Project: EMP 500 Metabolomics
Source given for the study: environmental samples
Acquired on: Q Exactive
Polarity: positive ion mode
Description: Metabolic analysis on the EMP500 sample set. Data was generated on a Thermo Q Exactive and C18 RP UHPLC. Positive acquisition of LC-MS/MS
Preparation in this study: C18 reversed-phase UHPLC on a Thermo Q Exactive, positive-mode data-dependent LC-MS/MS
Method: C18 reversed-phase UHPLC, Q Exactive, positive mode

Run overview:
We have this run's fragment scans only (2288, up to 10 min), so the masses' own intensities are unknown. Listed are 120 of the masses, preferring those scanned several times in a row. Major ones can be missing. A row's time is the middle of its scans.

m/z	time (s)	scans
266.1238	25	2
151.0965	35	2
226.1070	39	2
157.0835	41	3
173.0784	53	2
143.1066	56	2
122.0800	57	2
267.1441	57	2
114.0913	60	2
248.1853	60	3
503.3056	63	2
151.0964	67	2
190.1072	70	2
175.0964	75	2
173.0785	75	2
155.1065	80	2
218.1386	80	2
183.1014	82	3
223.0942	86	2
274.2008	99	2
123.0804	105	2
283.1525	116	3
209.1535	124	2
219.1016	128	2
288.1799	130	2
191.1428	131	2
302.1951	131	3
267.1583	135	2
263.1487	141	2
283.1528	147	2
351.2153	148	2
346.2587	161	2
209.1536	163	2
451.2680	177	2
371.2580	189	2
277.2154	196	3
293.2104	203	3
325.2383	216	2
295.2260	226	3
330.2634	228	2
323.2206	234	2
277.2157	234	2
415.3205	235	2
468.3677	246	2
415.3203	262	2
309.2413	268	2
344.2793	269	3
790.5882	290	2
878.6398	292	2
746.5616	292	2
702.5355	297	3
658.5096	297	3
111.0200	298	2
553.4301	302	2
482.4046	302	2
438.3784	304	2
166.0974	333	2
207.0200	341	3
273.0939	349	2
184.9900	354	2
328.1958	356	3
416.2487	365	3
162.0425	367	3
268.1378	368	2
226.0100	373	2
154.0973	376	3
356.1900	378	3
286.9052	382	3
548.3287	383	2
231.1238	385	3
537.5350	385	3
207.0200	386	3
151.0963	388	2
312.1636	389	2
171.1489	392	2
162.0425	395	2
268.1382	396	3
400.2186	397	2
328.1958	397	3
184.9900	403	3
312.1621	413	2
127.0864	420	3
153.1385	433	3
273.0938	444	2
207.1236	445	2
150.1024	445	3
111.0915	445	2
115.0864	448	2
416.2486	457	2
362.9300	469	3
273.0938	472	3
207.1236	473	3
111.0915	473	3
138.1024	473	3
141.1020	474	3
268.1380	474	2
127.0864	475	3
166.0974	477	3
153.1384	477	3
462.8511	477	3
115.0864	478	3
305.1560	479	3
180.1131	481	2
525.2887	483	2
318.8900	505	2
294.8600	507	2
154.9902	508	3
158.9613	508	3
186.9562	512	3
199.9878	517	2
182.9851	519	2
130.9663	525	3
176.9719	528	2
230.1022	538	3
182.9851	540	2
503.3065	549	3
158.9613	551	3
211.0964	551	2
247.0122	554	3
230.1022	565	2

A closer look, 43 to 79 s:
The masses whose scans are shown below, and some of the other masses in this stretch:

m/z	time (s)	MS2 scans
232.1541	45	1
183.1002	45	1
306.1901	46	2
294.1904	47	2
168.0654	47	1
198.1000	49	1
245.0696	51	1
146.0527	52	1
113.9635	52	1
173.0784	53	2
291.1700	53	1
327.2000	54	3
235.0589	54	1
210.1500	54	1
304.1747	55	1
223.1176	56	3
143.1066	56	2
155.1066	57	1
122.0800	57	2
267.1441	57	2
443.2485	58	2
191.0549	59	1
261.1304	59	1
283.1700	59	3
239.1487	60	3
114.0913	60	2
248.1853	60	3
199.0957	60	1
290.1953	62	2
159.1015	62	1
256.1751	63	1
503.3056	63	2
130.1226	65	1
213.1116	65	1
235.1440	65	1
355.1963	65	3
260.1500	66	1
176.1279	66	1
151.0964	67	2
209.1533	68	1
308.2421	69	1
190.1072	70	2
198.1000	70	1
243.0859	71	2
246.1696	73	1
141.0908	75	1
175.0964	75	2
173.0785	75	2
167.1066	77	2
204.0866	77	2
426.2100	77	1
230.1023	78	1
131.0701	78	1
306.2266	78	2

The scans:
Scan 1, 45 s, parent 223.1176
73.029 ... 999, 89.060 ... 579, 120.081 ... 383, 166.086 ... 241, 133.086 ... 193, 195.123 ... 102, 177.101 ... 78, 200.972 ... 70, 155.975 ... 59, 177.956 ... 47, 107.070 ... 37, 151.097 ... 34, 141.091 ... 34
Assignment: Mass differences fit CO to 195.123. Low-mass fragments fit 120.081 C8H10N+, 89.060 C4H9O2+, 73.029 C3H5O2+. Often a marker: 120.081 (phenylalanine immonium), 89.060 (polyethylene glycol unit); isomers are possible.

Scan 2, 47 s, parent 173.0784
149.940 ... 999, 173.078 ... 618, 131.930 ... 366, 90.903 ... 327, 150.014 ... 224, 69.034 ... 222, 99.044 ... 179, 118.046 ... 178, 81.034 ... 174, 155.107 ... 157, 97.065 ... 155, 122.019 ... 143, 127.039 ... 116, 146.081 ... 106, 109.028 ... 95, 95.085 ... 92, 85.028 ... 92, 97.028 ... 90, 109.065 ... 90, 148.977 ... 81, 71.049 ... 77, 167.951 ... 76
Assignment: Best ion formula, uncertain: C6H14NaO4+. Much of the strong signal is not assigned to this ion.

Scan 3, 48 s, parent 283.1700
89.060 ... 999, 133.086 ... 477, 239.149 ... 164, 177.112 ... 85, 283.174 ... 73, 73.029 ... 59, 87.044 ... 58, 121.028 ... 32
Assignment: Low-mass fragments fit 89.060 C4H9O2+, 87.044 C4H7O2+, 73.029 C3H5O2+. Often a marker: 89.060 (polyethylene glycol unit); isomers are possible.

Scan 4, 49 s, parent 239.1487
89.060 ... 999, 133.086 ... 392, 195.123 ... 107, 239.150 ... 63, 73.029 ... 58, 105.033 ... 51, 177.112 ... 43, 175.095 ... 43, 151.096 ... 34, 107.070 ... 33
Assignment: Likely pentaethylene glycol, OCCOCCOCCOCCOCCO (C10H22O6, [M+H]+). (p = 0.87). Likely class: Organooxygen compounds.
Peak formulas, by exact mass:
  239.150 precursor
  195.123 C8H19O5+ (C2H4O lost)
  177.112 C8H17O4+ (C2H6O2 lost)
  133.086 C6H13O3+
  105.033 C7H5O+
  89.060 C4H9O2+
  73.029 C3H5O2+
Candidates for C10H22O6 [M+H]+, with the chance of each:
  pentaethylene glycol, OCCOCCOCCOCCOCCO: 0.87
  none of these: 0.13

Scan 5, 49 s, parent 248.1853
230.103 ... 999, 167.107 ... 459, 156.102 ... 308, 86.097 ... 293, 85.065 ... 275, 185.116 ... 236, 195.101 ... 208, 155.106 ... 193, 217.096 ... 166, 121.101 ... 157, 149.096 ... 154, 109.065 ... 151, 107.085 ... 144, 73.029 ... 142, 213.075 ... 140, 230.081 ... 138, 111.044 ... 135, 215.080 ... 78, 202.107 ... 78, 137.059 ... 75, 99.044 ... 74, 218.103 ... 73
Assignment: Best ion formula, uncertain: C12H26NO4+. A better scan would help confirm this. (p = 0.79).
Peak formulas, by exact mass:
  185.116 C10H17O3+
  167.107 C10H15O2+
  155.106 C9H15O2+
  149.096 C10H13O+
  121.101 C9H13+
  111.044 C6H7O2+
  109.065 C7H9O+
  107.085 C8H11+
  99.044 C5H7O2+
  85.065 C5H9O+
  73.029 C3H5O2+

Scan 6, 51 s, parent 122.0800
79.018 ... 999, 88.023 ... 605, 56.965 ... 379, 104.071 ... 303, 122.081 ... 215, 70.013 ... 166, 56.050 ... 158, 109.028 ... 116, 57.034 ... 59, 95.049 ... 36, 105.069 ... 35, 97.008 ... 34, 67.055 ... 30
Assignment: Mass differences fit H2O to 104.071. Low-mass fragments fit 104.071 C4H10NO2+, 56.050 C3H6N+.

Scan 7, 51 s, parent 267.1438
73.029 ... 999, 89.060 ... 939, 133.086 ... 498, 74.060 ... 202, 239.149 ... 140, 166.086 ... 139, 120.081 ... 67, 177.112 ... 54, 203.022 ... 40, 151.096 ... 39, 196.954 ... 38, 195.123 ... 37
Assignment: C11H23O7+; most likely C11H22O7 as [M+H]+. No structure assigned. (p = 0.80).
Peak formulas, by exact mass:
  239.149 C10H23O6+ (CO lost)
  177.112 C8H17O4+ (C3H6O3 lost)
  133.086 C6H13O3+
  89.060 C4H9O2+
  73.029 C3H5O2+
Candidates for C11H22O7 [M+H]+, with the chance of each:
  O=COCCOCCOCCOCCOCCO (in silico): 0.19
  none of these: 0.81

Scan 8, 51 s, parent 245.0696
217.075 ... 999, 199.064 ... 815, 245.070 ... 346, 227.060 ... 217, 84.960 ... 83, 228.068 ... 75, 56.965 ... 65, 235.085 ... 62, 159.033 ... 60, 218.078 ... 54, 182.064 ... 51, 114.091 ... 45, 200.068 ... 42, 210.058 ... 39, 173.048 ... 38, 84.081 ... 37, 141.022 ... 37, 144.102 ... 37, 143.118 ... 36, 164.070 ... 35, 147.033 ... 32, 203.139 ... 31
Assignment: Reads as metal adduct ion. (p = 0.85)

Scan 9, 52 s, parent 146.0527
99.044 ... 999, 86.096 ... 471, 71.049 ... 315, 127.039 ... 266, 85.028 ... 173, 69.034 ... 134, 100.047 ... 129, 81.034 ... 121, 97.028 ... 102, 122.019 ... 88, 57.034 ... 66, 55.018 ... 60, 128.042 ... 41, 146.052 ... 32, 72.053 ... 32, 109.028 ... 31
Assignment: Low-mass fragments fit 71.049 C4H7O+, 69.034 C4H5O+.

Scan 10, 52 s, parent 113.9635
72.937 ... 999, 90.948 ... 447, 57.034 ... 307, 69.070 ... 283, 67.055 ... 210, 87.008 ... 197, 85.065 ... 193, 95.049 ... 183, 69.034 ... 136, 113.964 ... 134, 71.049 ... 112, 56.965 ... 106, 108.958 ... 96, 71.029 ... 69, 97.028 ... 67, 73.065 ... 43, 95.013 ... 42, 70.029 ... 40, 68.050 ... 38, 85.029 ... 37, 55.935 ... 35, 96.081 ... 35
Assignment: Likely iron adduct ion: FeC2H4NO+. (p = 0.97)

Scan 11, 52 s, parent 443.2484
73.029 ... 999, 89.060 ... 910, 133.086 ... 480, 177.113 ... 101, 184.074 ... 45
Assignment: C19H39O11+; most likely C19H38O11 as [M+H]+. No structure assigned. (p = 0.76).
Peak formulas, by exact mass:
  177.113 C8H17O4+
  133.086 C6H13O3+
  89.060 C4H9O2+
  73.029 C3H5O2+
Candidates for C19H38O11 [M+H]+, with the chance of each:
  O=COCCOCCOCCOCCOCCOCCOCCOCCOCCO (in silico): 0.17
  O=C(O)CCOCCOCCOCCOCCOCCOCCOCCOCCO: 0.05
  none of these: 0.78

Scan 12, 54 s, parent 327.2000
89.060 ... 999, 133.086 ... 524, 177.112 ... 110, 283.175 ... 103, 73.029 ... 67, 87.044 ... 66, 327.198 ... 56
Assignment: Likely heptaethylene glycol, OCCOCCOCCOCCOCCOCCOCCO (C14H30O8, [M+H]+). (p = 0.74). Likely class: Organooxygen compounds.
Peak formulas, by exact mass:
  327.198 precursor
  283.175 C12H27O7+ (C2H4O lost)
  177.112 C8H17O4+
  133.086 C6H13O3+
  89.060 C4H9O2+
  87.044 C4H7O2+
  73.029 C3H5O2+
Candidates for C14H30O8 [M+H]+, with the chance of each:
  heptaethylene glycol, OCCOCCOCCOCCOCCOCCOCCO: 0.74
  none of these: 0.26

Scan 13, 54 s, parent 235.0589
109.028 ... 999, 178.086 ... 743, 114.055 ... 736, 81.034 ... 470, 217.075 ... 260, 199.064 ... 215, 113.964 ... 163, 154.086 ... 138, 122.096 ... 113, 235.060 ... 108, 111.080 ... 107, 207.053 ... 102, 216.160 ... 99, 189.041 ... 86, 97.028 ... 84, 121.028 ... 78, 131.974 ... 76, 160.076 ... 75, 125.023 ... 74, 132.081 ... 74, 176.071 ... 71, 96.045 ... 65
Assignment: Composition C12H11O5+; not identified further. A better scan would help confirm this. Much of the strong signal is not assigned to this ion.

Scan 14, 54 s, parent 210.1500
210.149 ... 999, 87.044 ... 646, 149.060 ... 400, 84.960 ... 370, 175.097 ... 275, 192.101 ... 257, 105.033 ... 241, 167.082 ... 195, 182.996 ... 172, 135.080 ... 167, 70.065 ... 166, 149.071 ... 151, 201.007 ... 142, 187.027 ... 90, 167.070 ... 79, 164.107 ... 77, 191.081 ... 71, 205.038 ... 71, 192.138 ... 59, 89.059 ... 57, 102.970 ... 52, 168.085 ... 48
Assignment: C12H20NO2+; most likely C12H19NO2 as [M+H]+. No structure assigned.

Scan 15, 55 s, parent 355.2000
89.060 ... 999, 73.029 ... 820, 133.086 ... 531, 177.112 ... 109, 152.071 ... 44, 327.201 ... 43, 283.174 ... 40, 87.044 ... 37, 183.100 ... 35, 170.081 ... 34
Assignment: Low-mass fragments fit 89.060 C4H9O2+, 73.029 C3H5O2+. Often a marker: 89.060 (polyethylene glycol unit); isomers are possible.

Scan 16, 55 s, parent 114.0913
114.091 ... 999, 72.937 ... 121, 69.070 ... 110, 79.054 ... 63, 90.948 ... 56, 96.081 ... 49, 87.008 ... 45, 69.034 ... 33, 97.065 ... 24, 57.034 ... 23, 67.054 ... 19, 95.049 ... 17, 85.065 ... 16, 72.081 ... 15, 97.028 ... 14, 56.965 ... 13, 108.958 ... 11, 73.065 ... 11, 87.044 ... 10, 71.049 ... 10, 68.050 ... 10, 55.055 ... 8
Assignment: Composition C6H12NO+; not identified further. (p = 1.00).
Peak formulas, by exact mass:
  114.091 precursor
  97.065 C6H9O+ (NH3 lost)
  96.081 C6H10N+ (H2O lost)
  85.065 C5H9O+ (CH3N lost)
  79.054 C6H7+ (H2O + NH3 lost)
  73.065 C4H9O+ (C2H3N lost)
  72.081 C4H10N+ (C2H2O lost)
  71.049 C4H7O+ (C2H5N lost)
  69.070 C5H9+ (CH3NO lost)
  69.034 C4H5O+ (C2H7N lost)
  68.050 C4H6N+ (C2H6O lost)
  67.054 C5H7+ (CH5NO lost)
  57.034 C3H5O+ (C3H7N lost)
  55.055 C4H7+ (C2H5NO lost)

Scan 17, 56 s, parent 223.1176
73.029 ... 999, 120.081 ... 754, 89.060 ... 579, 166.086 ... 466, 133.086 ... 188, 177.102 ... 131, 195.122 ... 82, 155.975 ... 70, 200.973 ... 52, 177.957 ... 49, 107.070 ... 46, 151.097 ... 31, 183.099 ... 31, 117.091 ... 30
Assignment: Low-mass fragments fit 133.086 C6H13O3+, 120.081 C8H10N+, 89.060 C4H9O2+, 73.029 C3H5O2+. Often a marker: 133.086 (polyethylene glycol unit), 120.081 (phenylalanine immonium), 89.060 (polyethylene glycol unit); isomers are possible.

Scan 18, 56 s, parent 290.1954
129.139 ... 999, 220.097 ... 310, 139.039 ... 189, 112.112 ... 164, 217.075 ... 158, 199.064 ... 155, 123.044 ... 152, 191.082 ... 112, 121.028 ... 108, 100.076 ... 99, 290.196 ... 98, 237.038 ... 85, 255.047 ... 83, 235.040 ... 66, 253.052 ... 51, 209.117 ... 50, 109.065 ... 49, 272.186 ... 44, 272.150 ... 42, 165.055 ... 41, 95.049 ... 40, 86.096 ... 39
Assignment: Best ion formula, uncertain: C14H28NO5+. A better scan would help confirm this. Much of the strong signal is not assigned to this ion.

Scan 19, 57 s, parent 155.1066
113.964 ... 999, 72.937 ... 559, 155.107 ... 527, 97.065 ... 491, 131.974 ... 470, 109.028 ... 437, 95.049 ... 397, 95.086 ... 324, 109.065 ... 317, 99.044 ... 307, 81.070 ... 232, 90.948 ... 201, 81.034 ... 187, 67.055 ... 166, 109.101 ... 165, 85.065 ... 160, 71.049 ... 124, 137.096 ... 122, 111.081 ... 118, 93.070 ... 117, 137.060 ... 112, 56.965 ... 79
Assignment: C9H15O2+; most likely C9H14O2 as [M+H]+. No structure assigned. (p = 0.88).
Peak formulas, by exact mass:
  155.107 precursor
  137.096 C9H13O+ (H2O lost)
  111.081 C7H11O+ (C2H4O lost)
  109.101 C8H13+ (CH2O2 lost)
  109.065 C7H9O+ (C2H6O lost)
  99.044 C5H7O2+ (C4H8 lost)
  97.065 C6H9O+ (C3H6O lost)
  95.086 C7H11+ (C2H4O2 lost)
  95.049 C6H7O+ (C3H8O lost)
  93.070 C7H9+ (C2H6O2 lost)
  85.065 C5H9O+ (C4H6O lost)
  81.070 C6H9+ (C3H6O2 lost)
  81.034 C5H5O+ (C4H10O lost)
  71.049 C4H7O+ (C5H8O lost)
  67.055 C5H7+ (C4H8O2 lost)

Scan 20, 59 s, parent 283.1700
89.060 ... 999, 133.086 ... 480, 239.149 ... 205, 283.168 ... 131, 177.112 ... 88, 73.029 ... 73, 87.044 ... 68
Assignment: Low-mass fragments fit 89.060 C4H9O2+, 87.044 C4H7O2+, 73.029 C3H5O2+. Often a marker: 89.060 (polyethylene glycol unit); isomers are possible.

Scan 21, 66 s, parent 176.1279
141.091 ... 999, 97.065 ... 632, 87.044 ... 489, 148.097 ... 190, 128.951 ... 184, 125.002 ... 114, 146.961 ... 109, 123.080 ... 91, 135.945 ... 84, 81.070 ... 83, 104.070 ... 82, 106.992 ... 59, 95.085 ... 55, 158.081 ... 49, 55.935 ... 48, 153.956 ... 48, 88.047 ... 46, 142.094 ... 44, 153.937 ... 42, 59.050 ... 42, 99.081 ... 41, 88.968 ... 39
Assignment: C8H18NO3+; most likely C8H14O3 as [M+NH4]+. No structure assigned. (p = 0.97).
Peak formulas, by exact mass:
  141.091 C8H13O2+ (H2O + NH3 lost)
  123.080 C8H11O+ (2 H2O + NH3 lost)
  99.081 C6H11O+ (C2H7NO2 lost)
  97.065 C6H9O+
  95.085 C7H11+
  87.044 C4H7O2+ (C4H11NO lost)
  81.070 C6H9+
  59.050 C3H7O+

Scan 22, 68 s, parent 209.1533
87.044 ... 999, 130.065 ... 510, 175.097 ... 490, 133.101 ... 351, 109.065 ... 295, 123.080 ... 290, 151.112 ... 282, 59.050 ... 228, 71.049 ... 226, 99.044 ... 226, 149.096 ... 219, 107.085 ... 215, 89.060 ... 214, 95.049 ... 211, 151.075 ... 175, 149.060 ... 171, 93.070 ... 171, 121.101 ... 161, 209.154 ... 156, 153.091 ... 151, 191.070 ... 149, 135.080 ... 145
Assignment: C13H21O2+; most likely C13H20O2 as [M+H]+. No structure assigned. (p = 0.94).
Peak formulas, by exact mass:
  209.154 precursor
  153.091 C9H13O2+ (C4H8 lost)
  151.112 C10H15O+ (C3H6O lost)
  151.075 C9H11O2+ (C4H10 lost)
  149.096 C10H13O+ (C3H8O lost)
  135.080 C9H11O+ (C4H10O lost)
  133.101 C10H13+ (C3H8O2 lost)
  123.080 C8H11O+ (C5H10O lost)
  121.101 C9H13+ (C4H8O2 lost)
  109.065 C7H9O+
  107.085 C8H11+
  99.044 C5H7O2+
  95.049 C6H7O+
  93.070 C7H9+
  87.044 C4H7O2+
  71.049 C4H7O+
  59.050 C3H7O+

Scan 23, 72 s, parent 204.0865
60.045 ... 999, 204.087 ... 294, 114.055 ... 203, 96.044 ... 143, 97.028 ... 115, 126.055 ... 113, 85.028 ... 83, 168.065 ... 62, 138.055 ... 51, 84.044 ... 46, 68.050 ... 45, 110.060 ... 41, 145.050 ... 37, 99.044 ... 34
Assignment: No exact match. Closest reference: Glucosamine, NC1C(O)OC(CO)C(O)C1O ([M+H-H2O]+ 162.0761), shifted by +42.0106 (+C2H2O). (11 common, 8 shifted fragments) Ion formula C8H14NO5+. Treat the relationship as a lead only.
Peak formulas, by exact mass:
  204.087 precursor
  168.065 C8H10NO3+ (2 H2O lost)
  145.050 C6H9O4+ (C2H5NO lost)
  138.055 C7H8NO2+
  126.055 C6H8NO2+ (C2H6O3 lost)
  114.055 C5H8NO2+ (C3H6O3 lost)
  110.060 C6H8NO+ (C2H6O4 lost)
  99.044 C5H7O2+
  97.028 C5H5O2+
  96.044 C5H6NO+
  85.028 C4H5O2+
  84.044 C4H6NO+
  68.050 C4H6N+
  60.045 C2H6NO+

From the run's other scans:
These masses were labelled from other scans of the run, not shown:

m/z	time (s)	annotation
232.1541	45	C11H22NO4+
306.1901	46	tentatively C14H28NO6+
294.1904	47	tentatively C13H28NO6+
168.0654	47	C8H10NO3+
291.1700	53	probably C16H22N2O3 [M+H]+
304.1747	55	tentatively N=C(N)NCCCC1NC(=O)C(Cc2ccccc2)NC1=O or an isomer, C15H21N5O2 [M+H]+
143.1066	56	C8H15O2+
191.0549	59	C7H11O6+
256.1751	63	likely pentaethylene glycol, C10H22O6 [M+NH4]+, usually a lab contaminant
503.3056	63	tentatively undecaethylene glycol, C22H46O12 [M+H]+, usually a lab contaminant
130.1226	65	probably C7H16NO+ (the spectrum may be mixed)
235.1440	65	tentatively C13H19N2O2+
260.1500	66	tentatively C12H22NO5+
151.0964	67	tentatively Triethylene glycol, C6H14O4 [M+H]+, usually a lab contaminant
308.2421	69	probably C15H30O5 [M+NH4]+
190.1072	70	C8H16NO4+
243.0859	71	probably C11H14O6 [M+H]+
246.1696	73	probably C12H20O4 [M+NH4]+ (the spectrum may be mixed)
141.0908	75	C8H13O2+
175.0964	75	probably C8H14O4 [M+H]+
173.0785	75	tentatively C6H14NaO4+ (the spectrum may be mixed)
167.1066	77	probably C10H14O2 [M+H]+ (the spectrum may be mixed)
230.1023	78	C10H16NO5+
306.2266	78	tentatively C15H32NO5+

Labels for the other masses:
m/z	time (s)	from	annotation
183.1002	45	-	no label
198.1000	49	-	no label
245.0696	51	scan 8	probably a metal adduct ion
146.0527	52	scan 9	no label
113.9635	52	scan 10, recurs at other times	probably an iron adduct ion (perhaps background, or a peak's tail)
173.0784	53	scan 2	tentatively C6H14NaO4+ (the spectrum may be mixed)
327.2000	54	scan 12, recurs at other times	likely heptaethylene glycol, C14H30O8 [M+H]+, usually a lab contaminant (perhaps background, or a peak's tail)
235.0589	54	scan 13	probably C12H11O5+ (the spectrum may be mixed)
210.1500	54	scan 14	probably C12H19NO2 [M+H]+
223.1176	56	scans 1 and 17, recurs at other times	no label (perhaps background, or a peak's tail)
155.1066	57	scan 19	probably C9H14O2 [M+H]+
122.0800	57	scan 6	no label
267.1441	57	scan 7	probably C11H22O7 [M+H]+
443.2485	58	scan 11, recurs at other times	probably C19H38O11 [M+H]+ (perhaps background, or a peak's tail)
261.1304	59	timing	probably [M+Na]+ of the molecule that gives 256.1751 (likely pentaethylene glycol), usually a lab contaminant
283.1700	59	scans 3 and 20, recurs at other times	no label (perhaps background, or a peak's tail)
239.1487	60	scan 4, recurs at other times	likely pentaethylene glycol, C10H22O6 [M+H]+, usually a lab contaminant (perhaps background, or a peak's tail)
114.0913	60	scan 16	C6H12NO+
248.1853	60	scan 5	tentatively C12H26NO4+
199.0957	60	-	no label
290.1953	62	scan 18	tentatively C14H28NO5+ (the spectrum may be mixed)
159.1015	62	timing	probably [M+H]+ of the molecule that gives 176.1279 (C8H14O3)
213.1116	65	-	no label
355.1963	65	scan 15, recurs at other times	no label (perhaps background, or a peak's tail)
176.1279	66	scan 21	probably C8H14O3 [M+NH4]+
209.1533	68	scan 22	probably C13H20O2 [M+H]+
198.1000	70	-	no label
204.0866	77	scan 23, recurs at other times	C8H14NO5+ (perhaps background, or a peak's tail)
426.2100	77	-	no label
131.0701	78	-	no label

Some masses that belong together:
- At 63 s, 2 masses probably come from one molecule, likely pentaethylene glycol (C10H22O6), usually a lab contaminant: 256.1751 [M+NH4]+ and 261.1304 [M+Na]+.
- At 66 s, 2 masses probably come from one molecule, C8H14O3: 176.1279 [M+NH4]+ and 159.1015 [M+H]+.